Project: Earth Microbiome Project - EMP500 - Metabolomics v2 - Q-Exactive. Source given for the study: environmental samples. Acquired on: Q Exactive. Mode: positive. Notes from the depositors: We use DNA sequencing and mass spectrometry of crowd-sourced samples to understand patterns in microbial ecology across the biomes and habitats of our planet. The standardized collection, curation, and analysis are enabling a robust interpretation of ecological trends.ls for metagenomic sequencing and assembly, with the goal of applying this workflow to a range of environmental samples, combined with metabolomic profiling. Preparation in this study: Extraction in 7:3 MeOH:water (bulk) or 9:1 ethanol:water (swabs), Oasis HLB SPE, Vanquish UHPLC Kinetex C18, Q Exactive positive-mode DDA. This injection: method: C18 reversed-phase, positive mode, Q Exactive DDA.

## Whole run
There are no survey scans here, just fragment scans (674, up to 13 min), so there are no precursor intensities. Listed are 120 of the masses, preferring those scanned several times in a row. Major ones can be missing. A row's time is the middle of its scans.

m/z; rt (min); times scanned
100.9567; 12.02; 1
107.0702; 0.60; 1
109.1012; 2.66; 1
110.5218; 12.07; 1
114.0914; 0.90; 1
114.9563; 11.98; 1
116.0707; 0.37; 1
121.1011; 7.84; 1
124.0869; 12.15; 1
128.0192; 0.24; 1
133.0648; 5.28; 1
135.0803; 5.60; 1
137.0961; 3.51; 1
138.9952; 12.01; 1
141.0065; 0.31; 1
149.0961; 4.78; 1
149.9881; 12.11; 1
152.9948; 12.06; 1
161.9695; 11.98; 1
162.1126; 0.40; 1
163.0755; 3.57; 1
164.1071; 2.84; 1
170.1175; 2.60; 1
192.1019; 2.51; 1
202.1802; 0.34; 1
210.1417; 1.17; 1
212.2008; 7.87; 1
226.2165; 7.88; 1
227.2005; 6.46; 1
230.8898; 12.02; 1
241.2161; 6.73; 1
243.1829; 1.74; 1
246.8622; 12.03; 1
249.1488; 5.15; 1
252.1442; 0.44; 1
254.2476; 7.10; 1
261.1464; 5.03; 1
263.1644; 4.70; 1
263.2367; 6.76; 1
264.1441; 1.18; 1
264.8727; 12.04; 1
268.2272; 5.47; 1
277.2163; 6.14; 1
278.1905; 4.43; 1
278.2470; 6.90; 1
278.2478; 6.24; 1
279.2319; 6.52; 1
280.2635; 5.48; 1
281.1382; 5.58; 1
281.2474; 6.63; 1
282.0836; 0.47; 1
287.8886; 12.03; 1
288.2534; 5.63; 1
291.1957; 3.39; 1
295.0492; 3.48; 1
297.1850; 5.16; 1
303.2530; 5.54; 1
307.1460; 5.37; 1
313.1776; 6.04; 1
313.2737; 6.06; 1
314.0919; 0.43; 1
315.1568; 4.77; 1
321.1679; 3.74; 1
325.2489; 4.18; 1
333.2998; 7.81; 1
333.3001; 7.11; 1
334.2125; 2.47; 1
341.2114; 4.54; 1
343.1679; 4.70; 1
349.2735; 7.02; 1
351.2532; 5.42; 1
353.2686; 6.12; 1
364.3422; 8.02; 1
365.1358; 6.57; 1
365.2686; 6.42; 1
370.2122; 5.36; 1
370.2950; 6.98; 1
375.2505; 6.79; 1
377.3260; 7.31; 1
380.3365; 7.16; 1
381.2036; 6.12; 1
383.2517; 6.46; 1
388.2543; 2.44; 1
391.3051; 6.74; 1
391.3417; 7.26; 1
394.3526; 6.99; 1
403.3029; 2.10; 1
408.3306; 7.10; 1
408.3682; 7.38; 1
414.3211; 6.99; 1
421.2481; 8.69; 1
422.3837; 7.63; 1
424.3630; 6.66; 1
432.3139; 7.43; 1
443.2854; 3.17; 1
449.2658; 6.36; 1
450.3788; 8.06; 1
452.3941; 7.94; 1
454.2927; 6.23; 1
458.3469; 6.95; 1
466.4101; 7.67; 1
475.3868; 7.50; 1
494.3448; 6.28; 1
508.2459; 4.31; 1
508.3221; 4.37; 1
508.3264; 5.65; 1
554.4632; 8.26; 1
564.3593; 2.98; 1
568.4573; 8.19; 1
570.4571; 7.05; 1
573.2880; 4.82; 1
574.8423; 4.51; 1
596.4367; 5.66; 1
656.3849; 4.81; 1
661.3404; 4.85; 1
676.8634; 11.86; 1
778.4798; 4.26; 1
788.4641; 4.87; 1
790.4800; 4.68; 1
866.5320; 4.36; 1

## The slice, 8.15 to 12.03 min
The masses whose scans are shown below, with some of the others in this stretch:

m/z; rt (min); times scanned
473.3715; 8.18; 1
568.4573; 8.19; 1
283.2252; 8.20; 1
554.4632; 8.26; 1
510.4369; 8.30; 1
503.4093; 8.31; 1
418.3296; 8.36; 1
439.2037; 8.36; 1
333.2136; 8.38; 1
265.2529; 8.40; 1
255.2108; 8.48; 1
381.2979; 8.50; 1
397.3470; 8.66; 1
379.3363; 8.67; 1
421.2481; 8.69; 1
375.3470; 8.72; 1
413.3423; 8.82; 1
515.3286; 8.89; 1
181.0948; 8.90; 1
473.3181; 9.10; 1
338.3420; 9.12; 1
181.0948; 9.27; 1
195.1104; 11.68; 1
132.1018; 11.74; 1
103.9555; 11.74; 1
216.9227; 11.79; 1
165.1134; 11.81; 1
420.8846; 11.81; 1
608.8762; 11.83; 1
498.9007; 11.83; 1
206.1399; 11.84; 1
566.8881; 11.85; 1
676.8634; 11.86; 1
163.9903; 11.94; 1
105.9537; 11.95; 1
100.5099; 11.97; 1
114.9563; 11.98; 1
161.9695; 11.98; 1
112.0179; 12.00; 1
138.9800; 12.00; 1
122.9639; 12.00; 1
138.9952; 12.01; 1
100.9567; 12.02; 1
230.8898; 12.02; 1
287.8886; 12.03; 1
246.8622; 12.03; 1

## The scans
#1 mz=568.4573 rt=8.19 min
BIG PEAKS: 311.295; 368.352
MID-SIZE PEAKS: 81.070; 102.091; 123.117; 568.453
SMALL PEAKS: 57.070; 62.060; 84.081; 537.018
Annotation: Composition C33H62NO6+; not identified further.
Peaks:
- 57.070: C4H9+
- 62.060: C2H8NO+
- 81.070: C6H9+
- 84.081: C5H10N+
- 102.091: C5H12NO+
- 123.117: C9H15+
- 311.295: C20H39O2+
- 368.352: C23H46NO2+
- 568.453: C33H62NO6+ precursor

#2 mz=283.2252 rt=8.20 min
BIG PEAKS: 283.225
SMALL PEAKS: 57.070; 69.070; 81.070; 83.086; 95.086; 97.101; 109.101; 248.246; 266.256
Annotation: Composition C20H28N+; not identified further. What was isolated is the M+1 isotope of that ion.

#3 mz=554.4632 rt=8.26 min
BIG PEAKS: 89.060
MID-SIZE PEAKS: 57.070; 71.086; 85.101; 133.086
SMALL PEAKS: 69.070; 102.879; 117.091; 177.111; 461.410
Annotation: Tentatively CCCCCCCCCCCCCCCOCCOCCOCCOCCOCCOCCOCCO or a related isomer (C29H60O8, [M+NH4]+). Likely class: Organooxygen compounds.
Peaks:
- 57.070: C4H9+
- 69.070: C5H9+
- 71.086: C5H11+
- 85.101: C6H13+
- 117.091: C6H13O2+

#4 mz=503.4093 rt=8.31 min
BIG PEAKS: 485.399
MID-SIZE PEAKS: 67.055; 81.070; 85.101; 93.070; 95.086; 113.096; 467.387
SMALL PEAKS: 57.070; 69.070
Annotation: Composition C32H55O4+; not identified further.
Peaks:
- 57.070: C4H9+
- 67.055: C5H7+
- 69.070: C5H9+
- 81.070: C6H9+
- 85.101: C6H13+
- 93.070: C7H9+
- 95.086: C7H11+
- 113.096: C7H13O+
- 467.387: C32H51O2+ (loss of 2 H2O)
- 485.399: C32H53O3+ (loss of H2O)

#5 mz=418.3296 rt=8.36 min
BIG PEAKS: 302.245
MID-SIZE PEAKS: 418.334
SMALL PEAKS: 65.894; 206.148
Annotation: Tentative composition C24H45NNaO3+. This ion alone may not settle the call.
Peaks:
- 302.245: C18H33NNaO+ (loss of C6H12O2)
- 418.334: C24H45NNaO3+ precursor

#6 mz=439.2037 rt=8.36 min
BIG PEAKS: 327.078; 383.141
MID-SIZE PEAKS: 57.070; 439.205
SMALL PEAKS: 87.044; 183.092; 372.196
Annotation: C26H32O4P+; most likely C26H31O4P as [M+H]+. No structure assigned.
Possible structures for C26H31O4P [M+H]+ (probability):
- bis(4-tert-butylphenyl) phenyl phosphate, CC(C)(C)c1ccc(OP(=O)(Oc2ccccc2)Oc2ccc(C(C)(C)C)cc2)cc1: 0.16
- bis(2-tert-butylphenyl) phenyl phosphate, CC(C)(C)c1ccccc1OP(=O)(Oc1ccccc1)Oc1ccccc1C(C)(C)C: 0.15
- (2,4-ditert-butylphenyl) diphenyl phosphate, CC(C)(C)c1ccc(OP(=O)(Oc2ccccc2)Oc2ccccc2)c(C(C)(C)C)c1: 0.05
- bis(3-tert-butylphenyl) phenyl phosphate, CC(C)(C)c1cccc(OP(=O)(Oc2ccccc2)Oc2cccc(C(C)(C)C)c2)c1: 0.03
- other: 0.61
Peaks:
- 57.070: C4H9+
- 327.078: C18H16O4P+ (loss of C8H16)
- 383.141: C22H24O4P+ (loss of C4H8)
- 439.205: C26H32O4P+ precursor

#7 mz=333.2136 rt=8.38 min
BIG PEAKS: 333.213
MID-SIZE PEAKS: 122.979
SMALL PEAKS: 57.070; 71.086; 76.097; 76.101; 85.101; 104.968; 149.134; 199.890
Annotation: By mass alone: 85.101 C6H13+, 71.086 C5H11+, 57.070 C4H9+.

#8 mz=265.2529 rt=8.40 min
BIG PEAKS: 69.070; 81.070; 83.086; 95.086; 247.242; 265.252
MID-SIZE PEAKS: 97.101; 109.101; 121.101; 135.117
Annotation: [M+H-H2O]+ of FA 18:1, C18H34O2; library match, given at the level the spectrum supports.
Peaks:
- 69.070: C5H9+ (loss of C13H24O)
- 81.070: C6H9+ (loss of C12H24O)
- 83.086: C6H11+ (loss of C12H22O)
- 95.086: C7H11+ (loss of C11H22O)
- 97.101: C7H13+ (loss of C11H20O)
- 109.101: C8H13+ (loss of C10H20O)
- 121.101: C9H13+ (loss of C9H20O)
- 135.117: C10H15+ (loss of C8H18O)
- 247.242: C18H31+ (loss of H2O)
- 265.252: C18H33O+ precursor

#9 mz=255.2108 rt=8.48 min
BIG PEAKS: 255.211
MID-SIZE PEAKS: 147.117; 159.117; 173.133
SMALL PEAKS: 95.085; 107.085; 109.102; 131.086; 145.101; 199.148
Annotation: Composition C19H27+; not identified further. Likely class: Steroids and steroid derivatives.
Peaks:
- 95.085: C7H11+ (loss of C12H16)
- 107.085: C8H11+ (loss of C11H16)
- 109.102: C8H13+ (loss of C11H14)
- 131.086: C10H11+ (loss of C9H16)
- 145.101: C11H13+ (loss of C8H14)
- 147.117: C11H15+ (loss of C8H12)
- 159.117: C12H15+ (loss of C7H12)
- 173.133: C13H17+ (loss of C6H10)
- 199.148: C15H19+ (loss of C4H8)
- 255.211: C19H27+ precursor

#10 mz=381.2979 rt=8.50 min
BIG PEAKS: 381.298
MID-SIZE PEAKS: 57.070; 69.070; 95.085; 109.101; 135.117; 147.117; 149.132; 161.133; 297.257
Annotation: Tentative composition C21H42NaO4+. The call may need more than this one scan.
Peaks:
- 57.070: C4H9+
- 69.070: C5H9+
- 95.085: C7H11+
- 109.101: C8H13+
- 135.117: C10H15+
- 147.117: C11H15+
- 149.132: C11H17+
- 161.133: C12H17+
- 381.298: C21H42NaO4+ precursor

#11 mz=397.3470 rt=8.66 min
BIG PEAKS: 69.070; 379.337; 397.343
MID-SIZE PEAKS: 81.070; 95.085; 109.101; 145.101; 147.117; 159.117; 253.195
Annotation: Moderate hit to ergocalciferol, C=C1CCC(O)CC1=CC=C1CCCC2(C)C1CCC2C(C)C=CC(C)C(C)C; C28H44O as [M+H]+. The formula is firmer than the structure. The isomer Ergosterol (CC(C)C(C)C=CC(C)C1CCC2C3=CC=C4CC(O)CCC4(C)C3CCC21C) fits about as well.
Peaks:
- 69.070: C5H9+
- 81.070: C6H9+
- 95.085: C7H11+
- 109.101: C8H13+
- 145.101: C11H13+
- 147.117: C11H15+
- 159.117: C12H15+
- 253.195: C19H25+ (loss of C9H20O)
- 379.337: C28H43+ (loss of H2O)
- 397.343: C28H45O+ precursor

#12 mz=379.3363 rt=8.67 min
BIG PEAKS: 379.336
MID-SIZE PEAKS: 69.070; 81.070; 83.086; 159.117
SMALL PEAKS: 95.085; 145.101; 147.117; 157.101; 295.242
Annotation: Appears at about the same time as scan 11, and together they fit one molecule, C28H44O, as [M+H]+ there and [M+H-H2O]+ here. That would make the ion C28H43+.
Peaks:
- 69.070: C5H9+
- 81.070: C6H9+
- 83.086: C6H11+
- 95.085: C7H11+
- 145.101: C11H13+
- 147.117: C11H15+
- 157.101: C12H13+
- 159.117: C12H15+
- 295.242: C22H31+ (loss of C6H12)
- 379.336: C28H43+ precursor

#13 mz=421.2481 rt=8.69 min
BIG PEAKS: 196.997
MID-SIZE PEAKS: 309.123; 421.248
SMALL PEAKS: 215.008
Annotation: C22H39NaO4P+; most likely C22H39O4P as [M+Na]+. No structure assigned. Likely class: Organic phosphoric acids and derivatives.
Possible structures for C22H39O4P [M+Na]+ (probability):
- bis(2-ethylhexyl) phenyl phosphate, CCCCC(CC)COP(=O)(OCC(CC)CCCC)Oc1ccccc1: 0.17
- bis(6-methylheptyl) phenyl phosphate, CC(C)CCCCCOP(=O)(OCCCCCC(C)C)Oc1ccccc1: 0.13
- dioctyl phenyl phosphate, CCCCCCCCOP(=O)(OCCCCCCCC)Oc1ccccc1: 0.04
- other: 0.66
Peaks:
- 196.997: C6H7NaO4P+
- 309.123: C14H23NaO4P+ (loss of C8H16)
- 421.248: C22H39NaO4P+ precursor

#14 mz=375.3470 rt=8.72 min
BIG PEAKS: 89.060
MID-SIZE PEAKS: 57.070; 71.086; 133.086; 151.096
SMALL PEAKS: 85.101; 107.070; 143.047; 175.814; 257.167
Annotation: Tentatively 1-[2-[2-(2-butoxyethoxy)ethoxy]ethoxy]dodecane, CCCCCCCCCCCCOCCOCCOCCOCCCC or a related isomer (C22H46O4, [M+H]+).
Peaks:
- 57.070: C4H9+
- 71.086: C5H11+
- 85.101: C6H13+
- 107.070: C4H11O3+
- 151.096: C6H15O4+

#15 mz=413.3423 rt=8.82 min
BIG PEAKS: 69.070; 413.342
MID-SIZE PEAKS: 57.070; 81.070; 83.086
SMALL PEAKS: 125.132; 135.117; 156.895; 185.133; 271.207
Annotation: C28H45O2+; most likely C28H44O2 as [M+H]+. No structure assigned.
Peaks:
- 57.070: C4H9+
- 69.070: C5H9+
- 81.070: C6H9+
- 83.086: C6H11+
- 125.132: C9H17+
- 135.117: C10H15+
- 185.133: C14H17+
- 413.342: C28H45O2+ precursor

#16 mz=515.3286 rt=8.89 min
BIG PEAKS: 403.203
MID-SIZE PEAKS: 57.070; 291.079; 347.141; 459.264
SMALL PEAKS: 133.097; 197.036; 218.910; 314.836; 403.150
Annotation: C31H48O4P+; most likely C31H47O4P as [M+H]+. No structure assigned.
Peaks:
- 57.070: C4H9+
- 197.036: C9H10O3P+
- 291.079: C15H16O4P+
- 347.141: C19H24O4P+ (loss of C12H24)
- 403.203: C23H32O4P+ (loss of C8H16)

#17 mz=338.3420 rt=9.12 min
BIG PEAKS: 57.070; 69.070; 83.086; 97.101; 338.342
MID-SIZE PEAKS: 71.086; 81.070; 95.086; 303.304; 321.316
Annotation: C22H43NO, seen as [M+H]+: FA 22:1 amide.
Peaks:
- 57.070: C4H9+
- 69.070: C5H9+
- 71.086: C5H11+
- 81.070: C6H9+
- 83.086: C6H11+
- 95.086: C7H11+
- 97.101: C7H13+
- 321.316: C22H41O+ (loss of NH3)
- 338.342: C22H44NO+ precursor

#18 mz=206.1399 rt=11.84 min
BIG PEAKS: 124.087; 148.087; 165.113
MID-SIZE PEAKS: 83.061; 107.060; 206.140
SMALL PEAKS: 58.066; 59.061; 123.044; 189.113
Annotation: Composition C10H16N5+; not identified further.
Peaks:
- 58.066: C3H8N+ (loss of C7H8N4)
- 59.061: C2H7N2+ (loss of C8H9N3)
- 83.061: C4H7N2+ (loss of C6H9N3)
- 107.060: C6H7N2+ (loss of C4H9N3)
- 124.087: C6H10N3+ (loss of C4H6N2)
- 148.087: C8H10N3+ (loss of C2H6N2)
- 165.113: C8H13N4+ (loss of C2H3N)
- 189.113: C10H13N4+ (loss of NH3)
- 206.140: C10H16N5+ precursor

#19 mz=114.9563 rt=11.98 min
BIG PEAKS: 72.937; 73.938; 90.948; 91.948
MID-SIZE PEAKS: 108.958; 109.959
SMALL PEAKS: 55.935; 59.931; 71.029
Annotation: Likely inorganic or metal-containing ion.

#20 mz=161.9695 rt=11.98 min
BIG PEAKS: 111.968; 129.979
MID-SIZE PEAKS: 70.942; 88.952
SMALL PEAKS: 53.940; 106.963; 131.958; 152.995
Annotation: Likely inorganic or metal-containing ion.

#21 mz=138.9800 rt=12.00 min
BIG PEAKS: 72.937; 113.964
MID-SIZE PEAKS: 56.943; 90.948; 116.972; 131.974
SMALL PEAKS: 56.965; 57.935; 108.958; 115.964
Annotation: Likely inorganic or metal-containing ion.

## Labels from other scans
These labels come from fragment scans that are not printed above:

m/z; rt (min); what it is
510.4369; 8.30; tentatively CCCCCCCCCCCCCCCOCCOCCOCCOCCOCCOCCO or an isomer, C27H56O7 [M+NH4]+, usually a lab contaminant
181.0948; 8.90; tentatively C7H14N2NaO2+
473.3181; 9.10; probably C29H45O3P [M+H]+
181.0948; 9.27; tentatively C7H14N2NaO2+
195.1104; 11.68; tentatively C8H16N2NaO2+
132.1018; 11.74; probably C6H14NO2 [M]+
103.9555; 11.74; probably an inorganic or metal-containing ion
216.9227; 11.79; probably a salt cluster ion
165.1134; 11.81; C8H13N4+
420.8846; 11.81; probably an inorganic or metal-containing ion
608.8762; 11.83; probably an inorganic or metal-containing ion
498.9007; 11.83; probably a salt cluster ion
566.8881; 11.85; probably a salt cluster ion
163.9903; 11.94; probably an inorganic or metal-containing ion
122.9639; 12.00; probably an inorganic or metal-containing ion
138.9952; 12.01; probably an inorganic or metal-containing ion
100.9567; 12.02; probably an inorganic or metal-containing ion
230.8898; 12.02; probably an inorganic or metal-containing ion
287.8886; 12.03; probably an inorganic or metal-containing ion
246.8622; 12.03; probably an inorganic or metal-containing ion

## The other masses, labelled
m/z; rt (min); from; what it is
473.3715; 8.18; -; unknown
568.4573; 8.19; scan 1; C33H62NO6+
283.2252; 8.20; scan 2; perhaps an isotope peak of C20H28N+
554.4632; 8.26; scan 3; tentatively CCCCCCCCCCCCCCCOCCOCCOCCOCCOCCOCCOCCO or an isomer, C29H60O8 [M+NH4]+, usually a lab contaminant
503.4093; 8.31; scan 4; C32H55O4+
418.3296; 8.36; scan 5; tentatively C24H45NNaO3+
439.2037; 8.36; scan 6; probably C26H31O4P [M+H]+
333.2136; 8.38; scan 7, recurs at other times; unknown (perhaps background, or a peak's tail)
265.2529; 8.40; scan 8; putatively FA 18:1, C18H34O2 [M+H-H2O]+
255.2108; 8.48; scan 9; C19H27+
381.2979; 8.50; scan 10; tentatively C21H42NaO4+
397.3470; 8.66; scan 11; tentatively ergocalciferol or an isomer, C28H44O [M+H]+
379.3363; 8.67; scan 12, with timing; probably [M+H-H2O]+ of the molecule that gives 397.3470 (tentatively ergocalciferol or an isomer)
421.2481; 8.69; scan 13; probably C22H39O4P [M+Na]+
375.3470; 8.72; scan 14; tentatively 1-[2-[2-(2-butoxyethoxy)ethoxy]ethoxy]dodecane or an isomer, C22H46O4 [M+H]+, usually a lab contaminant
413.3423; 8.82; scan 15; probably C28H44O2 [M+H]+
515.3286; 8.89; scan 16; probably C31H47O4P [M+H]+
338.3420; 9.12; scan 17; putatively FA 22:1 amide, C22H43NO [M+H]+, usually a lab contaminant
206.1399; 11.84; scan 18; C10H16N5+
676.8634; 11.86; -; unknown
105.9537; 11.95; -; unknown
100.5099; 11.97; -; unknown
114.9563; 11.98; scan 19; probably an inorganic or metal-containing ion
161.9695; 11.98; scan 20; probably an inorganic or metal-containing ion
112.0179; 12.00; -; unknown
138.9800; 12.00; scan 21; probably an inorganic or metal-containing ion

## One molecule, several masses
- At 8.66 min, 2 masses probably come from one molecule, tentatively ergocalciferol or an isomer (C28H44O): 397.3470 [M+H]+ and 379.3363 [M+H-H2O]+.